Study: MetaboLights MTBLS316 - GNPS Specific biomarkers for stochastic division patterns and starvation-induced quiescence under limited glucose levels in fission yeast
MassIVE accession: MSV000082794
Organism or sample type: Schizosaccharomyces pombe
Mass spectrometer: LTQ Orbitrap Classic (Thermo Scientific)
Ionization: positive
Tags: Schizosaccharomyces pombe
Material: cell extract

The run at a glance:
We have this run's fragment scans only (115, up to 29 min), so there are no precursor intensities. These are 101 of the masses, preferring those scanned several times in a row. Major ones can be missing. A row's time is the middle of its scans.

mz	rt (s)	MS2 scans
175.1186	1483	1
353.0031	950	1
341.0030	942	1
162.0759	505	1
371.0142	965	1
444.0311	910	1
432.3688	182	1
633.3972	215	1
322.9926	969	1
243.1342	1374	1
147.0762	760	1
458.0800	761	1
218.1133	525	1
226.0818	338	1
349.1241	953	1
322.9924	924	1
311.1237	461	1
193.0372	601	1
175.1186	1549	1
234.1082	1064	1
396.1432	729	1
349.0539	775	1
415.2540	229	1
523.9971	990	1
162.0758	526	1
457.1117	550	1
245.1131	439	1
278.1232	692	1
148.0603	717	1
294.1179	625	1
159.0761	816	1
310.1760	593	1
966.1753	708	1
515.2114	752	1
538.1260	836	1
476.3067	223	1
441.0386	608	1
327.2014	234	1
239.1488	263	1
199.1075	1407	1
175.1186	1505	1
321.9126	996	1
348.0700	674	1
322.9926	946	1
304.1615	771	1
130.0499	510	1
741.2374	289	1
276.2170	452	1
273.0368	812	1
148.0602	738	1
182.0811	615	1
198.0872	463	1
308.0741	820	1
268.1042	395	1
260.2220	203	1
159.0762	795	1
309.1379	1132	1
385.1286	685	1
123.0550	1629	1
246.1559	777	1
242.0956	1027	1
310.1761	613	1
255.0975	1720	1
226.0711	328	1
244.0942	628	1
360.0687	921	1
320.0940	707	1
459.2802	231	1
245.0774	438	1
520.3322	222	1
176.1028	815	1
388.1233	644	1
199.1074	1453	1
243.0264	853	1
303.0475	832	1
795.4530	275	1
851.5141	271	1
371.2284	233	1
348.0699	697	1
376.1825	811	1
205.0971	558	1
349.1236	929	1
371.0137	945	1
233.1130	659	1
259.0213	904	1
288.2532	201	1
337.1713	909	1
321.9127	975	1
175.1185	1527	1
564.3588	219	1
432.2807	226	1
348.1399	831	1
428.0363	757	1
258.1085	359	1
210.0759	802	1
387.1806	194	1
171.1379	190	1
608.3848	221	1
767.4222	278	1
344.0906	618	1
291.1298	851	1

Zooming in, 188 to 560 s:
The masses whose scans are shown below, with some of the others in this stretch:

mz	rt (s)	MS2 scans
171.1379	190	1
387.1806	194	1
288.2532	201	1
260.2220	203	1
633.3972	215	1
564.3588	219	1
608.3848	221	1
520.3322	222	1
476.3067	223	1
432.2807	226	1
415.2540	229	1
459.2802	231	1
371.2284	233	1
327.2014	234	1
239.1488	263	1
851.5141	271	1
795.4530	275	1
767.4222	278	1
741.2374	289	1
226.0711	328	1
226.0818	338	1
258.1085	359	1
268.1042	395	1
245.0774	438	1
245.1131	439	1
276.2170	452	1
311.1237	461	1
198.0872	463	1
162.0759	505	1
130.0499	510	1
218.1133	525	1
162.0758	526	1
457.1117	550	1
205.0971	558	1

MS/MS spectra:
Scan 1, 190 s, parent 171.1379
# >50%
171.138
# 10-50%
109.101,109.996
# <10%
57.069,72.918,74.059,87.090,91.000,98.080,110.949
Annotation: Ion C10H19O2+, likely [M+H]+ of C10H18O2; structure open.

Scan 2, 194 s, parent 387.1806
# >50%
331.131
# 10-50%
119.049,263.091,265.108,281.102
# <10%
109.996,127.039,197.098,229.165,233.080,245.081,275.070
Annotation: Candidate ion formulas, none certain: C22H27O6+ 0.28.

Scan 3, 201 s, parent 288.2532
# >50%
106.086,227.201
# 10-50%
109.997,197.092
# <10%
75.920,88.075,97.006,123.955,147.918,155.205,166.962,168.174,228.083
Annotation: Tentatively Lauryl diethanolamide, CCCCCCCCCCCC(=O)N(CCO)CCO or a related isomer (C16H33NO3, [M+H]+). (p = 0.54).
Annotated peaks: 227.201 C14H27O2+ | 106.086 C4H12NO2+ | 88.075 C4H10NO+

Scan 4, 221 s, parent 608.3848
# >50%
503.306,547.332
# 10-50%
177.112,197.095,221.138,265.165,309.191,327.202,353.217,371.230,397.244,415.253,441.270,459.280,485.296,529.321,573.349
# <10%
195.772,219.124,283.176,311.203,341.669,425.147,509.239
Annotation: Tentatively HO-PEG13-OH, OCCOCCOCCOCCOCCOCCOCCOCCOCCOCCOCCOCCOCCO (C26H54O14, [M+NH4]+). (p = 0.67).
Annotated peaks: 573.349 C26H53O13+ | 547.332 C24H51O13+ | 529.321 C24H49O12+ | 503.306 C22H47O12+ | 459.280 C20H43O11+ | 415.253 C18H39O10+ | 327.202 C14H31O8+ | 309.191 C14H29O7+ | 283.176 C12H27O7+ | 265.165 C12H25O6+ | 221.138 C10H21O5+ | 177.112 C8H17O4+
Ranked candidates for C26H54O14 [M+NH4]+: HO-PEG13-OH, OCCOCCOCCOCCOCCOCCOCCOCCOCCOCCOCCOCCOCCO, p=0.67 | other, p=0.33

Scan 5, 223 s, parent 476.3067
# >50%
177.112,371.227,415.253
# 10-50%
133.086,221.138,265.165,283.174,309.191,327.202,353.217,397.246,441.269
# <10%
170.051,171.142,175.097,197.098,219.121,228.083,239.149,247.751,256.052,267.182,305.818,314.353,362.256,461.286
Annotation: Tentatively decaethylene glycol, OCCOCCOCCOCCOCCOCCOCCOCCOCCOCCO (C20H42O11, [M+NH4]+). (p = 0.53).
Annotated peaks: 441.269 C20H41O10+ | 415.253 C18H39O10+ | 371.227 C16H35O9+ | 327.202 C14H31O8+ | 283.174 C12H27O7+ | 239.149 C10H23O6+ | 221.138 C10H21O5+ | 177.112 C8H17O4+ | 133.086 C6H13O3+
Ranked candidates for C20H42O11 [M+NH4]+: decaethylene glycol, OCCOCCOCCOCCOCCOCCOCCOCCOCCOCCO, p=0.53 | CC(O)OCCOCCOCCOCCOCCOCCOCCOCCOCCO (in silico), p=0.05 | other, p=0.42

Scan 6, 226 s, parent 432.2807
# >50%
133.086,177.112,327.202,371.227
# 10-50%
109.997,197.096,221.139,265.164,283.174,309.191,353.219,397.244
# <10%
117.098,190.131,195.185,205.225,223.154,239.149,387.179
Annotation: Tentatively Nonaethylene glycol, OCCOCCOCCOCCOCCOCCOCCOCCOCCO (C18H38O10, [M+NH4]+). (p = 0.61).
Annotated peaks: 397.244 C18H37O9+ | 371.227 C16H35O9+ | 327.202 C14H31O8+ | 283.174 C12H27O7+ | 239.149 C10H23O6+ | 223.154 C10H23O5+ | 221.139 C10H21O5+ | 177.112 C8H17O4+ | 133.086 C6H13O3+
Ranked candidates for C18H38O10 [M+NH4]+: Nonaethylene glycol, OCCOCCOCCOCCOCCOCCOCCOCCOCCO, p=0.61 | CC(O)OCCOCCOCCOCCOCCOCCOCCOCCO (in silico), p=0.04 | other, p=0.35

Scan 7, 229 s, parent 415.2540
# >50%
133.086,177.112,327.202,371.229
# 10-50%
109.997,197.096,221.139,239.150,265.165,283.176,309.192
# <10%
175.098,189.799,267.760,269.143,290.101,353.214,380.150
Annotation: Comes out with scan 6, and together they fit one molecule, C18H38O10, as [M+NH4]+ there and [M+H]+ here. [M+H]+ of C18H38O10. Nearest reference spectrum Nonaethylene glycol, OCCOCCOCCOCCOCCOCCOCCOCCOCCO; the fit is partial, so an isomer is as likely.
Annotated peaks: 371.229 C16H35O9+ | 353.214 C16H33O8+ | 327.202 C14H31O8+ | 265.165 C12H25O6+ | 221.139 C10H21O5+ | 177.112 C8H17O4+ | 133.086 C6H13O3+

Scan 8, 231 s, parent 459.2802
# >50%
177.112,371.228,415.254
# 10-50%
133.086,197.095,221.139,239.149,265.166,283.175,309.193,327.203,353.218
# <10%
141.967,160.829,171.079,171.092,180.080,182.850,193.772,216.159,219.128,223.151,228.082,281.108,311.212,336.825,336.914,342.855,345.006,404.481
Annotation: Tentatively decaethylene glycol, OCCOCCOCCOCCOCCOCCOCCOCCOCCOCCO (C20H42O11, [M+H]+). (p = 0.70). Likely class: Organooxygen compounds.
Annotated peaks: 415.254 C18H39O10+ | 371.228 C16H35O9+ | 353.218 C16H33O8+ | 283.175 C12H27O7+ | 239.149 C10H23O6+ | 221.139 C10H21O5+ | 177.112 C8H17O4+ | 171.079 C12H11O+ | 133.086 C6H13O3+
Ranked candidates for C20H42O11 [M+H]+: decaethylene glycol, OCCOCCOCCOCCOCCOCCOCCOCCOCCOCCO, p=0.70 | other, p=0.30

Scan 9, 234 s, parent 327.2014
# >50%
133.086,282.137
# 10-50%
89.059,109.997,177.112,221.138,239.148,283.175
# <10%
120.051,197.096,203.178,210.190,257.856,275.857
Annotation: Tentative composition C14H31O8+. (p = 0.75).
Annotated peaks: 283.175 C12H27O7+ | 239.148 C10H23O6+ | 221.138 C10H21O5+ | 177.112 C8H17O4+ | 133.086 C6H13O3+ | 89.059 C4H9O2+

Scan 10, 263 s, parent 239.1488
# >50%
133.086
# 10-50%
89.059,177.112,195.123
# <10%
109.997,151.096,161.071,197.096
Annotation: [M+H]+ of C10H22O6, probably pentaethylene glycol, OCCOCCOCCOCCOCCO. (p = 0.87).
Annotated peaks: 195.123 C8H19O5+ | 177.112 C8H17O4+ | 151.096 C6H15O4+ | 133.086 C6H13O3+ | 89.059 C4H9O2+
Ranked candidates for C10H22O6 [M+H]+: pentaethylene glycol, OCCOCCOCCOCCOCCO, p=0.87 | other, p=0.13

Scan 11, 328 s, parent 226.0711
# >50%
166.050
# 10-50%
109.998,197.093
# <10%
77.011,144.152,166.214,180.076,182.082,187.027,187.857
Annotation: Neutral losses: C2H4O2 to 166.050. Candidate ion formulas, none certain: C10H12NO5+ 0.52. If right, neutral C10H11NO5, [M+H]+.

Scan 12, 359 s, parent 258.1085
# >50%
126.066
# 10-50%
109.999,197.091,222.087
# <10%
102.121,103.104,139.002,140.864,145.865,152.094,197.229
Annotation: Neutral losses: 2 H2O to 222.087, C5H8O4 to 126.066. Candidate ion formulas, none certain: C10H16N3O5+ 0.12.

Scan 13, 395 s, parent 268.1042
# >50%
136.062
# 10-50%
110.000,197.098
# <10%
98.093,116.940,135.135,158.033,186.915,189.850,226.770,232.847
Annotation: Ion C10H14N5O4+, likely [M+H]+ of C10H13N5O4; structure open. (p = 0.70).
Annotated peaks: 136.062 C5H6N5+
Ranked candidates for C10H13N5O4 [M+H]+: Adenosine, Nc1ncnc2c1ncn2C1OC(CO)C(O)C1O, p=0.18 | other, p=0.82

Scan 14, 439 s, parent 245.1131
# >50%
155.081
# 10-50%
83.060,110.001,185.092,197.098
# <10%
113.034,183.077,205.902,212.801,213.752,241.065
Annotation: Neutral losses: C2H4O2 to 185.092, C6H10O5 to 83.060. Fragments with one fitting formula: 113.034 C4H5N2O2+, 83.060 C4H7N2+. Candidate ion formulas, none certain: C10H17N2O5+ 0.14.

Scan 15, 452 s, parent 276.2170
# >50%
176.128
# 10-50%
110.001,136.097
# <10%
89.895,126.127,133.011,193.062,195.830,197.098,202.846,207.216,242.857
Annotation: Fragments with one fitting formula: 136.097 C5H14NO3+. Candidate ion formulas, none certain: C14H30NO4+ 0.44.

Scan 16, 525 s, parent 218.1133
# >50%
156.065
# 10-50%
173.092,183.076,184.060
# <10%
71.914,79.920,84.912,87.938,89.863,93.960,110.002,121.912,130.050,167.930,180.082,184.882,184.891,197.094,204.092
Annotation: Tentative composition C8H16N3O4+. The call may need more than this one scan. (p = 0.60).
Annotated peaks: 183.076 C8H11N2O3+ | 173.092 C7H13N2O3+ | 156.065 C7H10NO3+ | 130.050 C5H8NO3+

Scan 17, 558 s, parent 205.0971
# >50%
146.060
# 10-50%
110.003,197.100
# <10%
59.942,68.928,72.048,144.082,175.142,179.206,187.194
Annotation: Ion C11H13N2O2+, likely [M+H]+ of C11H12N2O2; structure open. (p = 0.71).
Annotated peaks: 146.060 C9H8NO+

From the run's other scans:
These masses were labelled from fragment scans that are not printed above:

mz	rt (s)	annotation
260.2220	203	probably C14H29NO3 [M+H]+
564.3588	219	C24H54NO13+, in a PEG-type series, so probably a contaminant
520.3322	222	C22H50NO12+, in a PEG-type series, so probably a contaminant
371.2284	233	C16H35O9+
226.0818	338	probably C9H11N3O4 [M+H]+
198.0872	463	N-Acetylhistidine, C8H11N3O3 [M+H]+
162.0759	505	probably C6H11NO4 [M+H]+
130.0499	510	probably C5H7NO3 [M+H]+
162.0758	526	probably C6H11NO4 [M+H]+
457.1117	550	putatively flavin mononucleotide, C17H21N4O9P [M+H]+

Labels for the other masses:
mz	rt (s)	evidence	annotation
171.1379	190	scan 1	probably C10H18O2 [M+H]+
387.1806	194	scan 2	no label
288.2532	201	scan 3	tentatively Lauryl diethanolamide or an isomer, C16H33NO3 [M+H]+, usually a lab contaminant
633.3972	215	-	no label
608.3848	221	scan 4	tentatively HO-PEG13-OH, C26H54O14 [M+NH4]+, usually a lab contaminant
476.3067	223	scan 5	tentatively decaethylene glycol, C20H42O11 [M+NH4]+, usually a lab contaminant
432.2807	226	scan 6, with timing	probably [M+NH4]+ of the molecule that gives 415.2540 (tentatively Nonaethylene glycol or an isomer), usually a lab contaminant
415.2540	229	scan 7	tentatively Nonaethylene glycol or an isomer, C18H38O10 [M+H]+, usually a lab contaminant
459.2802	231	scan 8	tentatively decaethylene glycol, C20H42O11 [M+H]+, usually a lab contaminant
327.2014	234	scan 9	tentatively C14H31O8+
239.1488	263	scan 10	likely pentaethylene glycol, C10H22O6 [M+H]+, usually a lab contaminant
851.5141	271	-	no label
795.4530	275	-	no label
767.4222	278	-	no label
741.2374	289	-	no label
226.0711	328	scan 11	no label
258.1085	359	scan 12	no label
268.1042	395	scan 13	probably C10H13N5O4 [M+H]+
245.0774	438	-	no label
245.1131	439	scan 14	no label
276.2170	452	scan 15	no label
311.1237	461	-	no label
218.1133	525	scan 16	tentatively C8H16N3O4+
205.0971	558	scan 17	probably C11H12N2O2 [M+H]+

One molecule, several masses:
- At 229 s, 2 masses probably come from one molecule, tentatively Nonaethylene glycol or an isomer (C18H38O10), usually a lab contaminant: 415.2540 [M+H]+ and 432.2807 [M+NH4]+.